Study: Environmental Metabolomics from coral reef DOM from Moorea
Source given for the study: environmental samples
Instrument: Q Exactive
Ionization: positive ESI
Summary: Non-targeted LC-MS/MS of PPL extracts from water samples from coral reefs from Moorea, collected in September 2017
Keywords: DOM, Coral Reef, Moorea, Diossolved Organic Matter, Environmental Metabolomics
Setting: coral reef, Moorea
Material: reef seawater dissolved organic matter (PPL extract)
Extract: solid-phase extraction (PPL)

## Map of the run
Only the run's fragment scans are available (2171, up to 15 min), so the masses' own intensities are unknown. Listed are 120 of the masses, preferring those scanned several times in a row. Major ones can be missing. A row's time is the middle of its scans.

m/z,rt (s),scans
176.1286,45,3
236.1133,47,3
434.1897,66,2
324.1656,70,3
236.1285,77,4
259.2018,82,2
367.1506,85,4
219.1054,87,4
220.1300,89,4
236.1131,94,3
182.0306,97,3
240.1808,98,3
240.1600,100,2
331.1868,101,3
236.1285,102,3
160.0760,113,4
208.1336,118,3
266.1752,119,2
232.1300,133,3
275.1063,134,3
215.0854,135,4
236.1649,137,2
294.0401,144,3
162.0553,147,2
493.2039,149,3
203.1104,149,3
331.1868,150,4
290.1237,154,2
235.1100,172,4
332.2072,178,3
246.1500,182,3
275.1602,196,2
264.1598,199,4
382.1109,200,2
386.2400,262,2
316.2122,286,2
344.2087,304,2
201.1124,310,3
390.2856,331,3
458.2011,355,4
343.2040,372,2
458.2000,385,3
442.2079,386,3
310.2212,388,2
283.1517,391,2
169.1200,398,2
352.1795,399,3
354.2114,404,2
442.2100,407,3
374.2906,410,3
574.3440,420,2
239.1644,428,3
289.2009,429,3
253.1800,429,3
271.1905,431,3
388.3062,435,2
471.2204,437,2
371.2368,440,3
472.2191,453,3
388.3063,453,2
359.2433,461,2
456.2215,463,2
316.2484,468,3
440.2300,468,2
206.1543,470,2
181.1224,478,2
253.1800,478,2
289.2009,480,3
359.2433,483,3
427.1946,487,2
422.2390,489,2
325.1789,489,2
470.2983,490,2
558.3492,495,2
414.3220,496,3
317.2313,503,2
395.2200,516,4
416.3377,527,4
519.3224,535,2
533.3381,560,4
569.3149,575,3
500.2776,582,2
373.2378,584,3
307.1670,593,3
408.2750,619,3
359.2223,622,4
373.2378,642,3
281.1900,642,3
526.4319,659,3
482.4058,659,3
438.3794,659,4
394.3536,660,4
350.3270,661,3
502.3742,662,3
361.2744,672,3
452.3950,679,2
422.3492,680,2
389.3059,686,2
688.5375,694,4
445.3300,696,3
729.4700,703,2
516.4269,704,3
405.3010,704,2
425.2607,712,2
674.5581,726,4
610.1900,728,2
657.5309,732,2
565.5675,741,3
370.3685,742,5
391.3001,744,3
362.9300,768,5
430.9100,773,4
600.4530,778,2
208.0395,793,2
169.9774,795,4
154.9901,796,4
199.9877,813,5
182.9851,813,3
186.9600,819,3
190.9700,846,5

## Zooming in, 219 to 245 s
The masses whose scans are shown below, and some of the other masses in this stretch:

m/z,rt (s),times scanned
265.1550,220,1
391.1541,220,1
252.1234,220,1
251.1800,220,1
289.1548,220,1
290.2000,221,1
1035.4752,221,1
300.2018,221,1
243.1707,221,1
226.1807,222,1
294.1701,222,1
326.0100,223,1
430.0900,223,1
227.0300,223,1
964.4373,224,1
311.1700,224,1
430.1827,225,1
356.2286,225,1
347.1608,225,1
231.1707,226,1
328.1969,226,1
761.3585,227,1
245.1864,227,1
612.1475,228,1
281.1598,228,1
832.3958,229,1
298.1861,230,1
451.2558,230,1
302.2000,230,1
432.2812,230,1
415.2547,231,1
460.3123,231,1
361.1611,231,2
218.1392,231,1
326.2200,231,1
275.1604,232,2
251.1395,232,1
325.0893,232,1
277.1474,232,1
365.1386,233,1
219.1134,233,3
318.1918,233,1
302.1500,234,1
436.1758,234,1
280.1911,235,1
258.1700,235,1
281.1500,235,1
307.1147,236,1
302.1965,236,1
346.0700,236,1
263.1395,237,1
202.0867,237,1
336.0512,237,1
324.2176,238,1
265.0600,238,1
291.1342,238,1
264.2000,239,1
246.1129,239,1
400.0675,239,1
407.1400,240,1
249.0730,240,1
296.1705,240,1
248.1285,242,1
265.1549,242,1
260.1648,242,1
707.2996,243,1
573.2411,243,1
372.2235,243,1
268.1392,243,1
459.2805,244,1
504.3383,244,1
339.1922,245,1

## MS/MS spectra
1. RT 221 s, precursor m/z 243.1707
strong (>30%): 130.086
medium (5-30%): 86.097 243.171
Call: Assigned ions: 130.086 C6H12NO2+, 86.097 C5H12N+. C12H23N2O3+; most likely C12H22N2O3 as [M+H]+. No structure assigned. Confidence 0.94. Class: Carboxylic acids and derivatives.

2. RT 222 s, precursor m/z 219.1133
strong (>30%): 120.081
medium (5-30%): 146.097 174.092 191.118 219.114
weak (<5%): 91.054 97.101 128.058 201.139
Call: Assigned ions: 191.118 C11H15N2O+, 174.092 C11H12NO+, 146.097 C10H12N+, 120.081 C8H10N+. Ion formula C12H15N2O2+; adduct and structure open. Confidence 1.00. Class: Carboxylic acids and derivatives.
Chance of each structure for C12H14N2O2 [M+H]+:
Cyclo(L-Phe-Ala), CC1NC(=O)C(Cc2ccccc2)NC1=O: 0.46
none of these: 0.54

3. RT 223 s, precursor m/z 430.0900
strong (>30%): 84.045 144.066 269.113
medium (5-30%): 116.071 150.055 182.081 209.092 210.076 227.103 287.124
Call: Low-mass fragments fit 144.066 C6H10NO3+, 116.071 C5H10NO2+, 84.045 C4H6NO+. Commonly read as 84.045 (glutamate or glutamine fragment), though other structures fit.

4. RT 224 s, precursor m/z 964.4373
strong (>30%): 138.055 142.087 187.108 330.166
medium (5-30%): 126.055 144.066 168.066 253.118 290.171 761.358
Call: C40H66N7O20+; most likely C40H65N7O20 as [M+H]+. No structure assigned. Confidence 0.91.

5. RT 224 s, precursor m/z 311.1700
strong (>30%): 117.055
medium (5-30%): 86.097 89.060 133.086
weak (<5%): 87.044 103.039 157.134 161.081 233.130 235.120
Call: Assigned product ions: 133.086 C6H13O3+, 117.055 C5H9O3+, 89.060 C4H9O2+. Ion formula C13H27O8+; adduct and structure open. Confidence 1.00. Class: Carboxylic acids and derivatives.

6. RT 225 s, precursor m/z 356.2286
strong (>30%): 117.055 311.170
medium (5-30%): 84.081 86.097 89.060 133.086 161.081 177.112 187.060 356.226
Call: Assigned ions: 311.170 C13H27O8+, 187.060 C8H11O5+, 161.081 C7H13O4+, 133.086 C6H13O3+, 117.055 C5H9O3+, 89.060 C4H9O2+. C15H34NO8+; most likely C15H30O8 as [M+NH4]+. No structure assigned. Confidence 0.95.

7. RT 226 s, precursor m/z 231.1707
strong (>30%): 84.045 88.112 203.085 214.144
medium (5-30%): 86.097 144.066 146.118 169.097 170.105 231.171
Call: Fragments: 214.144 C11H20NO3+, 144.066 C6H10NO3+, 88.112 C5H14N+, 84.045 C4H6NO+. C11H23N2O3+; most likely C11H22N2O3 as [M+H]+. No structure assigned. Confidence 0.94. Class: Carboxylic acids and derivatives.

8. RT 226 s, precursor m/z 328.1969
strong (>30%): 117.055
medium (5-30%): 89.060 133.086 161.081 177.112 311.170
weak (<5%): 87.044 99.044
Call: Fragment formulas: 311.170 C13H27O8+, 133.086 C6H13O3+, 117.055 C5H9O3+, 89.060 C4H9O2+. [M+NH4]+ of C13H26O8, probably COC(=O)COCCOCCOCCOCCOCCO. Confidence 0.73. Class: Carboxylic acids and derivatives.
Chance of each structure for C13H26O8 [M+NH4]+:
COC(=O)COCCOCCOCCOCCOCCO: 0.73
none of these: 0.27

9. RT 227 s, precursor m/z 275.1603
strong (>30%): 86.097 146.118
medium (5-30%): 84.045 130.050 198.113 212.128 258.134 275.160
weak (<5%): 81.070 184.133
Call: Peaks explained: 146.118 C7H16NO2+, 86.097 C5H12N+, 84.045 C4H6NO+. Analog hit: gamma-Glutamylleucine | CC(C)CC(NC(=O)CCC(N)C(=O)O)C(=O)O | [M+H]+ | delta +14.0157 | +CH2. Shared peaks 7, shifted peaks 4. Likely C12H22N2O5, observed as [M+H]+. Suggests one more CH2 (methylated form or homolog).

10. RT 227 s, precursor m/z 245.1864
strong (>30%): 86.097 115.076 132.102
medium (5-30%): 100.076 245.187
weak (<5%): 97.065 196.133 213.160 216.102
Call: Assigned product ions: 132.102 C6H14NO2+, 86.097 C5H12N+. C12H25N2O3+; most likely C12H24N2O3 as [M+H]+. No structure assigned. Confidence 0.99. Class: Carboxylic acids and derivatives.

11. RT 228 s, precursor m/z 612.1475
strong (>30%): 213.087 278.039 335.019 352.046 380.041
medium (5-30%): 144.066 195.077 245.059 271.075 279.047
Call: Ranked ion formulas (unconfirmed): C28H26N3O13+, score 0.10. Low-mass fragments fit 144.066 C6H10NO3+.

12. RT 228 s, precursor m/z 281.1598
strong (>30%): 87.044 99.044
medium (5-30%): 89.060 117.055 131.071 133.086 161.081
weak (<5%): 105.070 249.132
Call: Assigned product ions: 99.044 C5H7O2+, 87.044 C4H7O2+. C12H25O7+; most likely C12H24O7 as [M+H]+. No structure assigned. Confidence 0.97.

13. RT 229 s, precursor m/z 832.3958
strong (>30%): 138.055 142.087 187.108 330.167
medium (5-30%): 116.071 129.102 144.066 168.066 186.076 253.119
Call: Low-mass fragments fit 168.066 C8H10NO3+, 144.066 C6H10NO3+, 142.087 C7H12NO2+, 138.055 C7H8NO2+, 116.071 C5H10NO2+.

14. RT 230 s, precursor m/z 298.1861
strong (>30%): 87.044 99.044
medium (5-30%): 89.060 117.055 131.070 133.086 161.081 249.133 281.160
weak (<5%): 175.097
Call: Comes out with scan 12, and the two masses fit one molecule, C12H24O7, as [M+H]+ there and [M+NH4]+ here. That would make the ion C12H28NO7+.

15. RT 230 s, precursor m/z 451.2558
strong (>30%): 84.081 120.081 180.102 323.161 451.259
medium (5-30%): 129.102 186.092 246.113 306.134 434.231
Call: Fragments: 323.161 C16H23N2O5+, 180.102 C10H14NO2+, 120.081 C8H10N+, 84.081 C5H10N+. C22H35N4O6+; most likely C22H34N4O6 as [M+H]+. No structure assigned. Confidence 1.00. Class: Carboxylic acids and derivatives.
Chance of each structure for C22H34N4O6 [M+H]+:
COC(=O)C(Cc1ccccc1)NC(=O)CCC(NC(=O)C(N)CCCCN)C(=O)OC (in silico): 0.12
none of these: 0.88

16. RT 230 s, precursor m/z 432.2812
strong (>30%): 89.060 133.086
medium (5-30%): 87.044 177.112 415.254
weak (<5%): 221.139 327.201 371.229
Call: Assigned ions: 415.254 C18H39O10+, 177.112 C8H17O4+, 133.086 C6H13O3+, 89.060 C4H9O2+. [M+NH4]+ of C18H38O10, probably Nonaethylene glycol, OCCOCCOCCOCCOCCOCCOCCOCCOCCO. Confidence 0.88. Class: Organooxygen compounds.
Chance of each structure for C18H38O10 [M+NH4]+:
Nonaethylene glycol, OCCOCCOCCOCCOCCOCCOCCOCCOCCO: 0.88
none of these: 0.12

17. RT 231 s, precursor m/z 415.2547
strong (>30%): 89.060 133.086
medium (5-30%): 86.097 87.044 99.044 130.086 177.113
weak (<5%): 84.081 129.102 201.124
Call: Elutes with scan 16, and the two masses fit one molecule, C18H38O10, as [M+NH4]+ there and [M+H]+ here. Fragment formulas: 177.113 C8H17O4+, 133.086 C6H13O3+, 89.060 C4H9O2+, 87.044 C4H7O2+. [M+H]+ of C18H38O10. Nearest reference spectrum Nonaethylene glycol, OCCOCCOCCOCCOCCOCCOCCOCCOCCO; the fit is partial, so an isomer is as likely. Compound class: Organooxygen compounds.

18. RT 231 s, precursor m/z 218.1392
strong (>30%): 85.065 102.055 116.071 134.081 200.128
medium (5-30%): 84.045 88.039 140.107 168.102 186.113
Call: Assigned ions: 200.128 C10H18NO3+, 134.081 C5H12NO3+, 116.071 C5H10NO2+, 102.055 C4H8NO2+, 88.039 C3H6NO2+, 85.065 C5H9O+. Level 3: related to the [M+H]+ ion of 3-hydroxypentanoyl homoserine, CCC(O)CC(=O)NC(CCO)C(=O)O, with +CH2 -O (-1.9793 Da). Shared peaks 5, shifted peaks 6. Formula C10H19NO4, [M+H]+. Treat the relationship as a lead only.

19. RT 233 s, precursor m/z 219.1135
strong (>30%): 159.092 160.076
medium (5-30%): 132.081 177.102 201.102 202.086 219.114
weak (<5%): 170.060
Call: Assigned ions: 160.076 C10H10NO+, 159.092 C10H11N2+. C12H15N2O2+; most likely C12H14N2O2 as [M+H]+. No structure assigned. Confidence 0.99. Class: Indoles and derivatives.
Chance of each structure for C12H14N2O2 [M+H]+:
N-Acetylserotonin, CC(=O)NCCc1c[nH]c2ccc(O)cc12: 0.11
3a-acetoxyl-1,2,3,3a,8,8a-hexahydropyrrolo-[2,3-b]indol, CC(=O)OC12CCNC1Nc1ccccc12: 0.03
none of these: 0.86

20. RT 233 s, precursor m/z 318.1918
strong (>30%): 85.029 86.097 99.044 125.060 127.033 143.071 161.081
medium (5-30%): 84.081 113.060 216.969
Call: Assigned ions: 143.071 C7H11O3+, 85.029 C4H5O2+. [M+H]+ of CAR 8:1;O2, C15H27NO6 (rule-based lipid annotation).

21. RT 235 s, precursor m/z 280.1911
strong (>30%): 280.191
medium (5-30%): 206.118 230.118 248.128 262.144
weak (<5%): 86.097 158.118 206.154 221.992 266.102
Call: Assigned product ions: 206.154 C13H20NO+, 206.118 C12H16NO2+, 86.097 C5H12N+. Best ion formula, uncertain: C16H26NO3+.

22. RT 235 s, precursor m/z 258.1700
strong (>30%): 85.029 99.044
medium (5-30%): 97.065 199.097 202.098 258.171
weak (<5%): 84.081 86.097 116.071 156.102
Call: Peaks explained: 99.044 C5H7O2+, 85.029 C4H5O2+. Ion formula C13H24NO4+; adduct and structure open. Confidence 1.00.

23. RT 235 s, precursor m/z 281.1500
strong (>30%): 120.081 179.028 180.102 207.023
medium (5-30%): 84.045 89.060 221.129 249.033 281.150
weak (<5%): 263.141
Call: C14H21N2O4+; most likely C14H20N2O4 as [M+H]+. No structure assigned. Confidence 0.94. Class: Carboxylic acids and derivatives.
Chance of each structure for C14H20N2O4 [M+H]+:
COC(=O)C(Cc1ccccc1)NC(=O)C(N)C(C)O (in silico): 0.17
none of these: 0.83

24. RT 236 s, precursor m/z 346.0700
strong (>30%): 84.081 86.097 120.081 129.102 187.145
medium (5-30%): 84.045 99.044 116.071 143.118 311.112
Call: Low-mass fragments fit 129.102 C6H13N2O+, 120.081 C8H10N+, 99.044 C5H7O2+, 86.097 C5H12N+, 84.081 C5H10N+. Commonly read as 120.081 (phenylalanine immonium), 86.097 (leucine or isoleucine immonium), 84.081 (lysine or pipecolate immonium), though other structures fit.

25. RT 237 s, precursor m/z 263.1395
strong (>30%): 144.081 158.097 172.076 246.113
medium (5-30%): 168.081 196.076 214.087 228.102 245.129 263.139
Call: Ion formula C14H19N2O3+; adduct and structure open. Confidence 1.00.

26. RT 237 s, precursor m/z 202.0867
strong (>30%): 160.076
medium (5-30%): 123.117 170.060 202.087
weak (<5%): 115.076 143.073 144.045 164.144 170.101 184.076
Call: Fragments: 170.060 C11H8NO+, 160.076 C10H10NO+. Ion formula C12H12NO2+; adduct and structure open. Confidence 0.99.

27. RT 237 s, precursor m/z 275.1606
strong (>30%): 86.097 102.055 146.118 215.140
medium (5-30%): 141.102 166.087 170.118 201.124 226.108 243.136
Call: Peaks explained: 146.118 C7H16NO2+, 86.097 C5H12N+. C12H23N2O5+; most likely C12H22N2O5 as [M+H]+. No structure assigned. Confidence 0.98. Class: Carboxylic acids and derivatives.

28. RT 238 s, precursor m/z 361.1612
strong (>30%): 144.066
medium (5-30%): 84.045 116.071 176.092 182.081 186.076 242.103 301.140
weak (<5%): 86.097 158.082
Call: Ranked ion formulas (unconfirmed): C15H25N2O8+, score 0.75. The first would be C15H24N2O8 as [M+H]+. Assuming C15H25N2O8+: peaks explained: 186.076 C8H12NO4+, 182.081 C9H12NO3+, 176.092 C7H14NO4+, 144.066 C6H10NO3+, 116.071 C5H10NO2+, 84.045 C4H6NO+.

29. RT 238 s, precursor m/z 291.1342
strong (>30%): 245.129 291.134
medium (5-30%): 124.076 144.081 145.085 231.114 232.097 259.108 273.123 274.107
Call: Peaks explained: 273.123 C15H17N2O3+, 259.108 C14H15N2O3+, 245.129 C14H17N2O2+, 124.076 C7H10NO+. C15H19N2O4+; most likely C15H18N2O4 as [M+H]+. No structure assigned. Confidence 0.87.
Chance of each structure for C15H18N2O4 [M+H]+:
O=C(O)CCC(NCCc1c[nH]c2ccccc12)C(=O)O: 0.45
none of these: 0.55

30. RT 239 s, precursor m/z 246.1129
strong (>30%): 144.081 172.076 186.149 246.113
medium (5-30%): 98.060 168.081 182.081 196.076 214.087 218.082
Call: Fragment formulas: 218.082 C12H12NO3+, 214.087 C13H12NO2+, 182.081 C9H12NO3+, 172.076 C11H10NO+, 168.081 C12H10N+, 144.081 C10H10N+. Ion formula C14H16NO3+; adduct and structure open. Confidence 1.00.

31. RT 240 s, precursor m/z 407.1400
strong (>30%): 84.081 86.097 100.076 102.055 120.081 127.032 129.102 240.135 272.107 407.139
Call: Low-mass fragments fit 129.102 C6H13N2O+, 120.081 C8H10N+, 102.055 C4H8NO2+, 86.097 C5H12N+, 84.081 C5H10N+. Commonly read as 120.081 (phenylalanine immonium), 86.097 (leucine or isoleucine immonium), 84.081 (lysine or pipecolate immonium), though other structures fit.

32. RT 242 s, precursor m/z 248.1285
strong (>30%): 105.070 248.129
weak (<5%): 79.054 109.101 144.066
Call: Ion formula C14H18NO3+; adduct and structure open. Confidence 0.93.

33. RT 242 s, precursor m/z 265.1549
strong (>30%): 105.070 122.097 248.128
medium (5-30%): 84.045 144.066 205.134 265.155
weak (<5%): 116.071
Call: Peaks explained: 248.128 C14H18NO3+, 122.097 C8H12N+, 105.070 C8H9+. Level 3: related to the [M+H]+ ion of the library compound, NC(=O)CCC(NCCc1ccccc1)C(=O)O, with +CH2 (+14.0157 Da). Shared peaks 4, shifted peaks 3. That gives C14H20N2O3 ([M+H]+). The scaffold is a hypothesis.

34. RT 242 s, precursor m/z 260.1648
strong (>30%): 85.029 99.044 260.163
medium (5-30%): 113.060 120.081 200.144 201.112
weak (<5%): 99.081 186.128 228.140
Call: Assigned product ions: 99.044 C5H7O2+, 85.029 C4H5O2+. Ion formula C16H22NO2+; adduct and structure open. Confidence 0.96.

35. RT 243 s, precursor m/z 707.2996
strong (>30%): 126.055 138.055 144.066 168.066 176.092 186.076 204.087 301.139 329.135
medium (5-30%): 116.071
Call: Peaks explained: 329.135 C14H21N2O7+, 176.092 C7H14NO4+, 168.066 C8H10NO3+, 138.055 C7H8NO2+. Level 3: related to the [M+H]+ ion of (NAG)(anNAM)-Ae, CC(=O)NC1C(OC2C3COC(O3)C(NC(C)=O)C2OC(C)C(=O)NC(C)C(=O)NC(CCC(=O)O)C(=O)O)OC(CO)C(O)C1O, with +C2H4 (+28.0313 Da). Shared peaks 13, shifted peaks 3. Ion C29H47N4O16+, neutral C29H46N4O16.

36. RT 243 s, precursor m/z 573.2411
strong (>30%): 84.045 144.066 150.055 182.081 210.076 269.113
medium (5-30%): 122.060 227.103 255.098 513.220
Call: Assigned product ions: 182.081 C9H12NO3+, 150.055 C8H8NO2+, 144.066 C6H10NO3+. Ion formula C24H37N4O12+; adduct and structure open. Confidence 0.91. Class: Carboxylic acids and derivatives.

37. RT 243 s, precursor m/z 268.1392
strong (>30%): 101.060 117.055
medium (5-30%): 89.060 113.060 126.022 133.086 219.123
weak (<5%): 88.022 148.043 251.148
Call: Assigned ions: 133.086 C6H13O3+, 117.055 C5H9O3+, 113.060 C6H9O2+, 101.060 C5H9O2+, 89.060 C4H9O2+. C10H22NO7+; most likely C10H18O7 as [M+NH4]+. No structure assigned. Confidence 0.93.

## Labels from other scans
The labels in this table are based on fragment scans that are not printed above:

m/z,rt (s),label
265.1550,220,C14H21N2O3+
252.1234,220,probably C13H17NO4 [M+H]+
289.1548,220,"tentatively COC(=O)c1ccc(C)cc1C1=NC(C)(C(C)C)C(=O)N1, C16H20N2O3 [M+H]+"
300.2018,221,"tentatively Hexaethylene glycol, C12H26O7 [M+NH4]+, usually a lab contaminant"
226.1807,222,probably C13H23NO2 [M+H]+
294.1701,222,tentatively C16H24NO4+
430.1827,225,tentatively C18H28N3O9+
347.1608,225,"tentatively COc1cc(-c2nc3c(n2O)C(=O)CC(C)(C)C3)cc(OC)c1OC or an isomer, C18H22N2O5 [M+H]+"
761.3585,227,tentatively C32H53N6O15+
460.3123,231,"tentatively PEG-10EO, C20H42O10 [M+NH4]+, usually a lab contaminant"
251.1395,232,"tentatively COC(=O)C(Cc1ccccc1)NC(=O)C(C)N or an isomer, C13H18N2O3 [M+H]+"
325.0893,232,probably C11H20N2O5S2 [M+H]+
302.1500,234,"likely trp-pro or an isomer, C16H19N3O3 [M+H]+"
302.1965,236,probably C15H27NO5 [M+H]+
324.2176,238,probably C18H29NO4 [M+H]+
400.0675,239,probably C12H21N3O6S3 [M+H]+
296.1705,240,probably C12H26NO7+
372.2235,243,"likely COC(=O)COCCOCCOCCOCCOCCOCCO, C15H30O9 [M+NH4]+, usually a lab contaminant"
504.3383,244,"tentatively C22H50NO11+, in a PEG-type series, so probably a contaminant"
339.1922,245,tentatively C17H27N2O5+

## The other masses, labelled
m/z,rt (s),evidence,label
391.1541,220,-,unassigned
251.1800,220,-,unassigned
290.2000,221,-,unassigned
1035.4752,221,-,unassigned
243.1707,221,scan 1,probably C12H22N2O3 [M+H]+
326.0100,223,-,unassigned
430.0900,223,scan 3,unassigned
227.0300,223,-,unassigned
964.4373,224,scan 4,probably C40H65N7O20 [M+H]+
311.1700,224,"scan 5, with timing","probably [M+H]+ of the molecule that gives 328.1969 (likely COC(=O)COCCOCCOCCOCCOCCO), usually a lab contaminant"
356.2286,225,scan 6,probably C15H30O8 [M+NH4]+
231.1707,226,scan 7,probably C11H22N2O3 [M+H]+
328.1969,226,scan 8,"likely COC(=O)COCCOCCOCCOCCOCCO, C13H26O8 [M+NH4]+, usually a lab contaminant"
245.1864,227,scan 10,probably C12H24N2O3 [M+H]+
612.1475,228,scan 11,unassigned
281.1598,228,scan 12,probably C12H24O7 [M+H]+
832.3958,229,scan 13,unassigned
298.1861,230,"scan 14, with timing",probably [M+NH4]+ of the molecule that gives 281.1598 (C12H24O7)
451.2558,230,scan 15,probably C22H34N4O6 [M+H]+
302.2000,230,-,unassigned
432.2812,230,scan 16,"likely Nonaethylene glycol, C18H38O10 [M+NH4]+, usually a lab contaminant"
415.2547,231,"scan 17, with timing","probably [M+H]+ of the molecule that gives 432.2812 (likely Nonaethylene glycol), usually a lab contaminant"
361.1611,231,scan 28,unassigned
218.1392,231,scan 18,probably C10H19NO4 [M+H]+
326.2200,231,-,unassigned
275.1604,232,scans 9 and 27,probably C12H22N2O5 [M+H]+
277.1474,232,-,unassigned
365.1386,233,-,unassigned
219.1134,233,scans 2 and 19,probably C12H14N2O2 [M+H]+
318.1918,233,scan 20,"CAR 8:1;O2, C15H27NO6 [M+H]+"
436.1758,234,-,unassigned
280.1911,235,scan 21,tentatively C16H26NO3+
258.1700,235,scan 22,C13H24NO4+
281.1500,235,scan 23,probably C14H20N2O4 [M+H]+
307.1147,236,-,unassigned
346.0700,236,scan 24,unassigned
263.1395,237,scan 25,C14H19N2O3+
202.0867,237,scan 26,C12H12NO2+
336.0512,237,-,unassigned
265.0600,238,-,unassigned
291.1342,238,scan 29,probably C15H18N2O4 [M+H]+
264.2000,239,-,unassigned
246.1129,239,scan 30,C14H16NO3+
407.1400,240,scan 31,unassigned
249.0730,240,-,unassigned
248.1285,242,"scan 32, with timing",probably [M+H-NH3]+ of the molecule that gives 265.1549 (C14H20N2O3)
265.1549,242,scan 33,probably C14H20N2O3 [M+H]+
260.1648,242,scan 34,C16H22NO2+
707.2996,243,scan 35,probably C29H46N4O16 [M+H]+
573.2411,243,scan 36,C24H37N4O12+
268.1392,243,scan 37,probably C10H18O7 [M+NH4]+
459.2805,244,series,"probably an ethoxylated polymer, in a series with steps of C2H4O"

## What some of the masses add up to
- At 226 s, 2 masses probably come from one molecule, likely COC(=O)COCCOCCOCCOCCOCCO (C13H26O8), usually a lab contaminant: 328.1969 [M+NH4]+ and 311.1700 [M+H]+.
- At 228 s, 2 masses probably come from one molecule, C12H24O7: 281.1598 [M+H]+ and 298.1861 [M+NH4]+.
- At 230 s, 2 masses probably come from one molecule, likely Nonaethylene glycol (C18H38O10), usually a lab contaminant: 432.2812 [M+NH4]+ and 415.2547 [M+H]+.
- At 242 s, 2 masses probably come from one molecule, C14H20N2O3: 265.1549 [M+H]+ and 248.1285 [M+H-NH3]+.